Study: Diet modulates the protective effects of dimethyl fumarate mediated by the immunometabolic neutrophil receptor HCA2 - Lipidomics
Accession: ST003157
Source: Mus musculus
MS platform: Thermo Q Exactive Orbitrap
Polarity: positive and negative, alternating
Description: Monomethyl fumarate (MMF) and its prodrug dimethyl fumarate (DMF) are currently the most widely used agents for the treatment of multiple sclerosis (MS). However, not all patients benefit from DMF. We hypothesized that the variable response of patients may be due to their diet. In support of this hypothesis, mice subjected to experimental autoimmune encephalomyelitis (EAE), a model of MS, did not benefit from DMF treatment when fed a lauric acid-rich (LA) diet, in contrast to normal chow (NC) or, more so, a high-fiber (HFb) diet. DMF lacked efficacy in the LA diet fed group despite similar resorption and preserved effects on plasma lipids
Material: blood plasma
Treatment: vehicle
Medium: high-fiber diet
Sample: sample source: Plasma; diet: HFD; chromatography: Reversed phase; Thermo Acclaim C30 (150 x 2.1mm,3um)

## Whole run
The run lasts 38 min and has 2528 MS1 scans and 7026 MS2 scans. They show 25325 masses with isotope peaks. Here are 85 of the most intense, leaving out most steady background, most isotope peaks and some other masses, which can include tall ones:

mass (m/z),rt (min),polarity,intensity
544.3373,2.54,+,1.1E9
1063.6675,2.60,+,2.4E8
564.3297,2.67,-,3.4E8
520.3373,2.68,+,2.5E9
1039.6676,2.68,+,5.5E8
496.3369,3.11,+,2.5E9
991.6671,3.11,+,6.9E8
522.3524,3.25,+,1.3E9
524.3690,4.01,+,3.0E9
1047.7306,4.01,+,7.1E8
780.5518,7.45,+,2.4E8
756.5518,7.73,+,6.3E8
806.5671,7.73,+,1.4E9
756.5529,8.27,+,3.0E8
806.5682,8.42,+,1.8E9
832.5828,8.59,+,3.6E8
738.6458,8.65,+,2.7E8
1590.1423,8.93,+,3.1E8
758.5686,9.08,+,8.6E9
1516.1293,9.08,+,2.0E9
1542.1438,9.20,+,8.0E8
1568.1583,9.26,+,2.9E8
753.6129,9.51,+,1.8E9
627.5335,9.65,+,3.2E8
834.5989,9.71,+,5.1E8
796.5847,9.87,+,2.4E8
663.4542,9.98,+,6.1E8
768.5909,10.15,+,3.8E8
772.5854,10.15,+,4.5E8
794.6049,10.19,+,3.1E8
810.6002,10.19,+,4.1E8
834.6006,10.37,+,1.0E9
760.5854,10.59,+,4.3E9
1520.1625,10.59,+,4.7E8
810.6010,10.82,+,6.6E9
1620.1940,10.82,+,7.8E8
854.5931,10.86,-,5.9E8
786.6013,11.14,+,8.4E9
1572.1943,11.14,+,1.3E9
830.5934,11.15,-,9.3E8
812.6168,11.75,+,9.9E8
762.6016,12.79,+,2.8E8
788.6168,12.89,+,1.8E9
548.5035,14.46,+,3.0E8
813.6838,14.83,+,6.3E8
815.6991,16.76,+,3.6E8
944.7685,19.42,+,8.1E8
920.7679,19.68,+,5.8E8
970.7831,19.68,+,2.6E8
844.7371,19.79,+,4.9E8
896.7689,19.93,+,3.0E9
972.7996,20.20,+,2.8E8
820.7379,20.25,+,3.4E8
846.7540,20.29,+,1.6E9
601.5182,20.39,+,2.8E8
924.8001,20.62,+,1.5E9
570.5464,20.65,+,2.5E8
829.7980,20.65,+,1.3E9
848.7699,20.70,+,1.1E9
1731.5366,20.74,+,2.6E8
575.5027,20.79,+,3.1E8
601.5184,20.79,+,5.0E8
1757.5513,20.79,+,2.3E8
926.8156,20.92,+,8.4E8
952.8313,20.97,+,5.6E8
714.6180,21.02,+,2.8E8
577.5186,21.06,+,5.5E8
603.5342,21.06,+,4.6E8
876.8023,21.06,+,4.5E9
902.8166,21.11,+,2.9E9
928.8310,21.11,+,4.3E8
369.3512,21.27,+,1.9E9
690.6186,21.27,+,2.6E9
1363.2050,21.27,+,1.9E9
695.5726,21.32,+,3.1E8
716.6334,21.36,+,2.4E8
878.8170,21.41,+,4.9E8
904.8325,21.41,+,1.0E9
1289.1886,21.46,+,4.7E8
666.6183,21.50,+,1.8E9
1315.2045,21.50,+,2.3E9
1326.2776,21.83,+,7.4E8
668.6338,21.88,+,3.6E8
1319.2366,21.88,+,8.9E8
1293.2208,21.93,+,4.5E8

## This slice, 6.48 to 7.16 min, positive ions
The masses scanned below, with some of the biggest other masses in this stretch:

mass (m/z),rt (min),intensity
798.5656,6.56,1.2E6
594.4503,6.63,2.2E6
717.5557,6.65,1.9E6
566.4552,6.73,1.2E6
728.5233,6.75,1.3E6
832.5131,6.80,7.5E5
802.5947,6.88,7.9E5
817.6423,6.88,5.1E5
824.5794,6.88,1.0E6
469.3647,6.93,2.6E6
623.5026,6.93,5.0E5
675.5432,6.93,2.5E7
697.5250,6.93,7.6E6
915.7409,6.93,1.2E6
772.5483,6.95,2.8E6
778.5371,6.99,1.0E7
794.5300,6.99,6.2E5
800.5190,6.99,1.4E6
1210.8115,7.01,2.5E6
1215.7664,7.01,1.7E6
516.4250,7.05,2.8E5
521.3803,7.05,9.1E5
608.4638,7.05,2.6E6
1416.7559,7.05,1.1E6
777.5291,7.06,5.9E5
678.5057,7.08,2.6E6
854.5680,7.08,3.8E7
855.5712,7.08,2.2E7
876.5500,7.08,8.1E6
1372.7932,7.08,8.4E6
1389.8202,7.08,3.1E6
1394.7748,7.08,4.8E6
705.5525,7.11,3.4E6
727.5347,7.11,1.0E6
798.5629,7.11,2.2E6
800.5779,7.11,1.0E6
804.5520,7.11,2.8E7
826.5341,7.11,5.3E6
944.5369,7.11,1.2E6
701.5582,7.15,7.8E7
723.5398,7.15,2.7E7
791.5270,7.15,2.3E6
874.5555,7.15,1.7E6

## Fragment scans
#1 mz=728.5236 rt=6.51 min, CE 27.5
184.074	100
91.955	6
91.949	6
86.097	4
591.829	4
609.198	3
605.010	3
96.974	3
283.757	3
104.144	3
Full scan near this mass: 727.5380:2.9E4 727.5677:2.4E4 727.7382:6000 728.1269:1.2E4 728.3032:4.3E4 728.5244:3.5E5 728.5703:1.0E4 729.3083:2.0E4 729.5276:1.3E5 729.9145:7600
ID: Fragments are those of a phosphatidylcholine. Mass fits PC 32:3, C40H74NO8P, as [M+H]+.
Fragment ions: 184.074 = C5H15NO4P+

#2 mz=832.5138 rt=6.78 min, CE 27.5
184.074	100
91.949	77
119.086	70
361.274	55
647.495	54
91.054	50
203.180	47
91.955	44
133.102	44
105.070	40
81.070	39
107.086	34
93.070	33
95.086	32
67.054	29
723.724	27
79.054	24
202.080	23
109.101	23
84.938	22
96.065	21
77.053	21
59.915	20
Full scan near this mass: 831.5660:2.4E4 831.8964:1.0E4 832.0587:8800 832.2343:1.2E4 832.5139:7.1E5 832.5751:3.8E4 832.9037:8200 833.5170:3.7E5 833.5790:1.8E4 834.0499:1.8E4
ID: A weak lead: PS 40:8, C46H74NO10P, [M+H]+.
Fragment ions: 67.054 = C5H7+; 79.054 = C6H7+; 81.070 = C6H9+; 91.054 = C7H7+; 93.070 = C7H9+; 95.086 = C7H11+; 105.070 = C8H9+; 107.086 = C8H11+; 109.101 = C8H13+; 119.086 = C9H11+; 133.102 = C10H13+; 184.074 = C5H15NO4P+; 203.180 = C15H23+; 361.274 = C23H37O3+

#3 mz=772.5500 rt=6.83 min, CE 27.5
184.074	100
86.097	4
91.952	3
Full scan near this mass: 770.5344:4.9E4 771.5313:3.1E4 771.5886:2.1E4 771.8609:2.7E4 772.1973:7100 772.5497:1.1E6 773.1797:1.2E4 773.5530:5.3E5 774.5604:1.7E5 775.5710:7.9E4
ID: Likely the lipid PC 34:3;O (C42H78NO9P, [M+H]+).
Fragment ions: 184.074 = C5H15NO4P+

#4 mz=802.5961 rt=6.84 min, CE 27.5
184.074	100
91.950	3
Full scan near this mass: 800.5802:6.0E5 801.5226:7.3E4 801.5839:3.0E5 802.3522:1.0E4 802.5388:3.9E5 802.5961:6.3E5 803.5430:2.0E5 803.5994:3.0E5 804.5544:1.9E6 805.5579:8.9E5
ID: Likely the lipid PC 36:2;O (C44H84NO9P, [M+H]+). This scan alone may not settle the call.
Fragment ions: 184.074 = C5H15NO4P+

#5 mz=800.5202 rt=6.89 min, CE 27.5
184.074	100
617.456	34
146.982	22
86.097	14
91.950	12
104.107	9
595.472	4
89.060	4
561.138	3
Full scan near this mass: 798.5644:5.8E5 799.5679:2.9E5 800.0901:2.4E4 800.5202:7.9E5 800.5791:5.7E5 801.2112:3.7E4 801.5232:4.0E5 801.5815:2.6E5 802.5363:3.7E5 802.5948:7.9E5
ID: Best ion formula, uncertain: C44H76NNaO8P+. Likely class: Glycerophospholipids.
Fragment ions: 86.097 = C5H12N+; 104.107 = C5H14NO+; 146.982 = C2H5NaO4P+

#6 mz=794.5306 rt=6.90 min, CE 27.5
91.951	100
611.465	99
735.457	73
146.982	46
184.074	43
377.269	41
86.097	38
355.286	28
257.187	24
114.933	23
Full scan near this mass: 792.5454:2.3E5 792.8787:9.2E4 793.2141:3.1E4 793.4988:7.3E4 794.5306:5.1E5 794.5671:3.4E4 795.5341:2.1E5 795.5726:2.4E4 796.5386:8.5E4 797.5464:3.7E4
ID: Comes out with scan 3, and the two masses fit one molecule, C42H78NO9P, as [M+H]+ there and [M+Na]+ here. The ion is then C42H78NNaO9P+.
Fragment ions: 86.097 = C5H12N+; 146.982 = C2H5NaO4P+; 257.187 = C16H26NaO+; 355.286 = C21H39O4+; 735.457 = C39H69NaO9P+ (loss of C3H9N)

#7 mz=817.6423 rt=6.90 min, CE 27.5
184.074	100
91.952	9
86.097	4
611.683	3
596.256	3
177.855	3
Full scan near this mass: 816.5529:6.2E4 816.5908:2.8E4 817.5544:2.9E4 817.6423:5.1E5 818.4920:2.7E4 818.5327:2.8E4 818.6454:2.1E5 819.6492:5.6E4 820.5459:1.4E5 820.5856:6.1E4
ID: Best ion formula, uncertain: C45H90N2O8P+.
Fragment ions: 184.074 = C5H15NO4P+

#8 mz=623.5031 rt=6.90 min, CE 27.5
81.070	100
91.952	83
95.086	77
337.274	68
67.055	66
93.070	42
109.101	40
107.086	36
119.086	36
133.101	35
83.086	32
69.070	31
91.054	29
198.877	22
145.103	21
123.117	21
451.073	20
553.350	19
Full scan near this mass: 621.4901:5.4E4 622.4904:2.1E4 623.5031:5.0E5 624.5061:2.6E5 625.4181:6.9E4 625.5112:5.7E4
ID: Best ion formula, uncertain: C41H67O4+.
Fragment ions: 67.055 = C5H7+; 69.070 = C5H9+; 81.070 = C6H9+; 83.086 = C6H11+; 91.054 = C7H7+; 93.070 = C7H9+; 95.086 = C7H11+; 107.086 = C8H11+; 109.101 = C8H13+; 119.086 = C9H11+; 123.117 = C9H15+; 133.101 = C10H13+; 337.274 = C21H37O3+

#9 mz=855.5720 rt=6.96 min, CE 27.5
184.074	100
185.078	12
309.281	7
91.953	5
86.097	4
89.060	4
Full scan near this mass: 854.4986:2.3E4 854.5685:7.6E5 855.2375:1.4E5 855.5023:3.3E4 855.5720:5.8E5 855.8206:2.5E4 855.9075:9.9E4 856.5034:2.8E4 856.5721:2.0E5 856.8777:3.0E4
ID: [M+H]+ of PC 42:10, C50H80NO8P. What was isolated is the M+1 isotope of that ion.

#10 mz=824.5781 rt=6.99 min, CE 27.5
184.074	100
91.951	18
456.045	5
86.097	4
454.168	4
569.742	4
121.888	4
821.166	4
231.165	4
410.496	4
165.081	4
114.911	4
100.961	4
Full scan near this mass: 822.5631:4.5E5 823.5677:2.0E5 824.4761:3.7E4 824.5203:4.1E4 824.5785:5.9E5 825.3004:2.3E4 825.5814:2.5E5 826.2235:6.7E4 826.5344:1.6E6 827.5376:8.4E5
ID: Comes out with scan 4, and together they fit one molecule, C44H84NO9P, as [M+H]+ there and [M+Na]+ here. Going by this scan only: Likely the lipid PC 38:5;O (C46H82NO9P, [M+H]+). This scan alone may not settle the call.
Fragment ions: 86.097 = C5H12N+; 184.074 = C5H15NO4P+

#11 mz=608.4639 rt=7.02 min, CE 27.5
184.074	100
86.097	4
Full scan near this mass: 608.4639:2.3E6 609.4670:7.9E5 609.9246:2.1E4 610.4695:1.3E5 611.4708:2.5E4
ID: Ion C32H67NO7P+, likely [M+H]+ of C32H66NO7P; structure open. Likely class: Glycerophospholipids.
Fragment ions: 184.074 = C5H15NO4P+

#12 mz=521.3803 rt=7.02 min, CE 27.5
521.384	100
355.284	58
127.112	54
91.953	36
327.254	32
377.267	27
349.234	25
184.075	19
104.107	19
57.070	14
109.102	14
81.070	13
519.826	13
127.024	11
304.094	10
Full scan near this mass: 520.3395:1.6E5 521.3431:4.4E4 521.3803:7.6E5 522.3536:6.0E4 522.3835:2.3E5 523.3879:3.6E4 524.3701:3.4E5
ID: By mass alone: 109.102 C8H13+, 104.107 C5H14NO+, 81.070 C6H9+, 57.070 C4H9+. No confident formula. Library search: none.

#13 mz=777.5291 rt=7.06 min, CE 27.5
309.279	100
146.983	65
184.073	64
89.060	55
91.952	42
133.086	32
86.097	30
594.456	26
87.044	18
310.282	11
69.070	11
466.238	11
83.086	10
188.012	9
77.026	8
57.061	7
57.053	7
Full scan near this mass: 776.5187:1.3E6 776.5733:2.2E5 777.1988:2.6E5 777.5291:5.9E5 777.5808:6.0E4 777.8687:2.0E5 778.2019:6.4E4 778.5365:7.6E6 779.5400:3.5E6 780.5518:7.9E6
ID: Likely the lipid PC 34:4 (C42H76NO8P, [M+Na]+). What was isolated is the M+1 isotope of that ion.

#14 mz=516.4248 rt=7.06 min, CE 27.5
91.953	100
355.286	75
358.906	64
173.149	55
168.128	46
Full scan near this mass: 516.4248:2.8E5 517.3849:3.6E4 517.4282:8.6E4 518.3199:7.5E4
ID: Best ion formula, uncertain: C29H58NO6+. Some main peaks are unassigned, so the spectrum may be mixed.

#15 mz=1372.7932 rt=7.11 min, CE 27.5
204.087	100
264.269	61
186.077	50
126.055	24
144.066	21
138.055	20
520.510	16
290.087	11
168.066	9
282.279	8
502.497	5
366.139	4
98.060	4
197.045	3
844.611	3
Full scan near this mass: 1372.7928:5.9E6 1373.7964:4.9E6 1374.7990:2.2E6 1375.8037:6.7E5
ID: Tentatively CCCCCCCCCCCCCC=CC(O)C(COC1OC(CO)C(OC2OC(CO)C(OC3OC(CO)C(O)C(O)C3NC(C)=O)C(OC3(C(=O)O)CC(O)C(NC(=O)CO)C(C(O)C(O)CO)O3)C2O)C(O)C1O)NC(=O)CCCCCCCCCCCCCCC or a related isomer (C65H117N3O27, [M+H]+). Likely class: Sphingolipids.
Possible structures for C65H117N3O27 [M+H]+ (probability): 0.38 CCCCCCCCCCCCCC=CC(O)C(COC1OC(CO)C(OC2OC(CO)C(OC3OC(CO)C(O)C(O)C3NC(C)=O)C(OC3(C(=O)O)CC(O)C(NC(=O)CO)C(C(O)C(O)CO)O3)C2O)C(O)C1O)NC(=O)CCCCCCCCCCCCCCC; 0.62 something else
Fragment ions: 126.055 = C6H8NO2+; 138.055 = C7H8NO2+; 144.066 = C6H10NO3+; 168.066 = C8H10NO3+; 186.077 = C8H12NO4+; 204.087 = C8H14NO5+; 264.269 = C18H34N+; 282.279 = C18H36NO+; 290.087 = C11H16NO8+

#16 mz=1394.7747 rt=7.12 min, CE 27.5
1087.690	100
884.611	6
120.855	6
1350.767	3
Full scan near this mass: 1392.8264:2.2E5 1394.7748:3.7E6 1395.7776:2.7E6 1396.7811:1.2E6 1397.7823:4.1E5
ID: Elutes with scan 15, and together they fit one molecule, C65H117N3O27, as [M+H]+ there and [M+Na]+ here. Tentatively CCCCCCCCCCCCCC=CC(O)C(COC1OC(CO)C(OC2OC(CO)C(OC3OC(CO)C(O)C(O)C3NC(C)=O)C(OC3(C(=O)O)CC(O)C(NC(=O)CO)C(C(O)C(O)CO)O3)C2O)C(O)C1O)NC(=O)CCCCCCCCCCCCCCC or a related isomer (C65H117N3O27, [M+Na]+).
Possible structures for C65H117N3O27 [M+Na]+ (probability): 0.30 CCCCCCCCCCCCCC=CC(O)C(COC1OC(CO)C(OC2OC(CO)C(OC3OC(CO)C(O)C(O)C3NC(C)=O)C(OC3(C(=O)O)CC(O)C(NC(=O)CO)C(C(O)C(O)CO)O3)C2O)C(O)C1O)NC(=O)CCCCCCCCCCCCCCC; 0.70 something else

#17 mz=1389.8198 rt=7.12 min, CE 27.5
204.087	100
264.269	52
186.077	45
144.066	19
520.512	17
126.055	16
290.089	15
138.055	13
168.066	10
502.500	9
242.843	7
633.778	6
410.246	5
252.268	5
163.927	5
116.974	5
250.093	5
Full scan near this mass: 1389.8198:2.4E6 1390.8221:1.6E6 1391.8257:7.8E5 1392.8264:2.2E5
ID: Appears at about the same time as scan 15, and together they fit one molecule, C65H117N3O27, as [M+H]+ there and [M+NH4]+ here. Tentatively CCCCCCCCCCCCCC=CC(O)C(COC1OC(CO)C(OC2OC(CO)C(OC3OC(CO)C(O)C(O)C3NC(C)=O)C(OC3(C(=O)O)CC(O)C(NC(=O)CO)C(C(O)C(O)CO)O3)C2O)C(O)C1O)NC(=O)CCCCCCCCCCCCCCC or a related isomer (C65H117N3O27, [M+NH4]+).
Possible structures for C65H117N3O27 [M+NH4]+ (probability): 0.17 CCCCCCCCCCCCCC=CC(O)C(COC1OC(CO)C(OC2OC(CO)C(OC3OC(CO)C(O)C(O)C3NC(C)=O)C(OC3(C(=O)O)CC(O)C(NC(=O)CO)C(C(O)C(O)CO)O3)C2O)C(O)C1O)NC(=O)CCCCCCCCCCCCCCC; 0.83 something else
Fragment ions: 126.055 = C6H8NO2+; 138.055 = C7H8NO2+; 144.066 = C6H10NO3+; 168.066 = C8H10NO3+; 186.077 = C8H12NO4+; 204.087 = C8H14NO5+; 250.093 = C9H16NO7+; 252.268 = C17H34N+; 264.269 = C18H34N+; 290.089 = C11H16NO8+; 502.500 = C34H64NO+

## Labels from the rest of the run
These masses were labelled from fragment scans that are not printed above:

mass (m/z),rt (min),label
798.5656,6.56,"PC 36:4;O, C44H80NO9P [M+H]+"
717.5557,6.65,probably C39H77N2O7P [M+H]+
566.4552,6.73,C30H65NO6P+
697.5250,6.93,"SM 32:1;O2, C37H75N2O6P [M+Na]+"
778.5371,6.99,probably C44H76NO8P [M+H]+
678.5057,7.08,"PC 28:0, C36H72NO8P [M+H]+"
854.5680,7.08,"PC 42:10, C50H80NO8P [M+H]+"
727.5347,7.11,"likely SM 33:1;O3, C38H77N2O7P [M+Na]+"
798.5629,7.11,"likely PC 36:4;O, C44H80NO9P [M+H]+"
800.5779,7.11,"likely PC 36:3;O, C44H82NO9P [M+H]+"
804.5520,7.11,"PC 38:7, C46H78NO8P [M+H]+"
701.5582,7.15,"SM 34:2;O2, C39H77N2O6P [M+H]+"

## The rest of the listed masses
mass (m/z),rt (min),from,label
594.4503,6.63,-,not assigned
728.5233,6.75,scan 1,"PC 32:3, C40H74NO8P [M+H]+"
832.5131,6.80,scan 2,"tentatively PS 40:8, C46H74NO10P [M+H]+"
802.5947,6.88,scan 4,"likely PC 36:2;O, C44H84NO9P [M+H]+"
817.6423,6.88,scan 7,tentatively C45H90N2O8P+
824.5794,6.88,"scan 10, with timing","likely PC 38:5;O, C46H82NO9P [M+H]+, though it may just be [M+Na]+ of the molecule that gives 802.5947 (likely PC 36:2;O)"
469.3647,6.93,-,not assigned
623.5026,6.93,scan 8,tentatively C41H67O4+
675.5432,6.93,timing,probably [M+H]+ of the molecule that gives 697.5250 (SM 32:1;O2)
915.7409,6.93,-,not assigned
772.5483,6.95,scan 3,"likely PC 34:3;O, C42H78NO9P [M+H]+"
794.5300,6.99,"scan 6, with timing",probably [M+Na]+ of the molecule that gives 772.5483 (likely PC 34:3;O)
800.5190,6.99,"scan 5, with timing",probably [M+Na]+ of the molecule that gives 778.5371 (C44H76NO8P)
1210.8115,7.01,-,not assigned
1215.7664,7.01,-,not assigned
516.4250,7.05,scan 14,tentatively C29H58NO6+ (the spectrum may be mixed)
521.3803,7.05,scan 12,not assigned
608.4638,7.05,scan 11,probably C32H66NO7P [M+H]+
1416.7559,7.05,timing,probably [M+2Na-H]+ of the molecule that gives 1372.7932 (C65H117N3O27)
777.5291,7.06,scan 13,perhaps an isotope peak of C42H76NNaO8P+
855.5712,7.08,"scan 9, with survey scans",probably an isotope peak of 854.5680
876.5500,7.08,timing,probably [M+Na]+ of the molecule that gives 854.5680 (PC 42:10)
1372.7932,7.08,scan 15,"tentatively CCCCCCCCCCCCCC=CC(O)C(COC1OC(CO)C(OC2OC(CO)C(OC3OC(CO)C(O)C(O)C3NC(C)=O)C(OC3(C(=O)O)CC(O)C(NC(=O)CO)C(C(O)C(O)CO)O3)C2O)C(O)C1O)NC(=O)CCCCCCCCCCCCCCC or an isomer, C65H117N3O27 [M+H]+"
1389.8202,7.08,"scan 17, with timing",probably [M+NH4]+ of the molecule that gives 1372.7932 (C65H117N3O27)
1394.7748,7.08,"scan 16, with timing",probably [M+Na]+ of the molecule that gives 1372.7932 (C65H117N3O27)
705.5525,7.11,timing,probably [M+H]+ of the molecule that gives 727.5347 (likely SM 33:1;O3)
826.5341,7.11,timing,probably [M+Na]+ of the molecule that gives 804.5520 (PC 38:7)
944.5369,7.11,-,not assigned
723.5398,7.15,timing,probably [M+Na]+ of the molecule that gives 701.5582 (SM 34:2;O2)
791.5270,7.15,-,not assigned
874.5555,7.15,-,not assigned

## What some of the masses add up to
- At 6.93 min, 2 masses probably come from one molecule, SM 32:1;O2 (C37H75N2O6P): 697.5250 [M+Na]+ and 675.5432 [M+H]+.
- At 6.95 min, 2 masses probably come from one molecule, likely PC 34:3;O (C42H78NO9P): 772.5483 [M+H]+ and 794.5300 [M+Na]+.
- At 6.99 min, 2 masses probably come from one molecule, C44H76NO8P: 778.5371 [M+H]+ and 800.5190 [M+Na]+.
- At 7.08 min, 2 masses probably come from one molecule, PC 42:10 (C50H80NO8P): 854.5680 [M+H]+ and 876.5500 [M+Na]+.
- At 7.08 min, 4 masses probably come from one molecule, tentatively CCCCCCCCCCCCCC=CC(O)C(COC1OC(CO)C(OC2OC(CO)C(OC3OC(CO)C(O)C(O)C3NC(C)=O)C(OC3(C(=O)O)CC(O)C(NC(=O)CO)C(C(O)C(O)CO)O3)C2O)C(O)C1O)NC(=O)CCCCCCCCCCCCCCC or an isomer (C65H117N3O27): 1372.7932 [M+H]+, 1394.7748 [M+Na]+, 1389.8202 [M+NH4]+ and 1416.7559 [M+2Na-H]+.
- At 7.11 min, 2 masses probably come from one molecule, PC 38:7 (C46H78NO8P): 804.5520 [M+H]+ and 826.5341 [M+Na]+.
- At 7.11 min, 2 masses probably come from one molecule, likely SM 33:1;O3 (C38H77N2O7P): 727.5347 [M+Na]+ and 705.5525 [M+H]+.
- At 7.15 min, 2 masses probably come from one molecule, SM 34:2;O2 (C39H77N2O6P): 701.5582 [M+H]+ and 723.5398 [M+Na]+.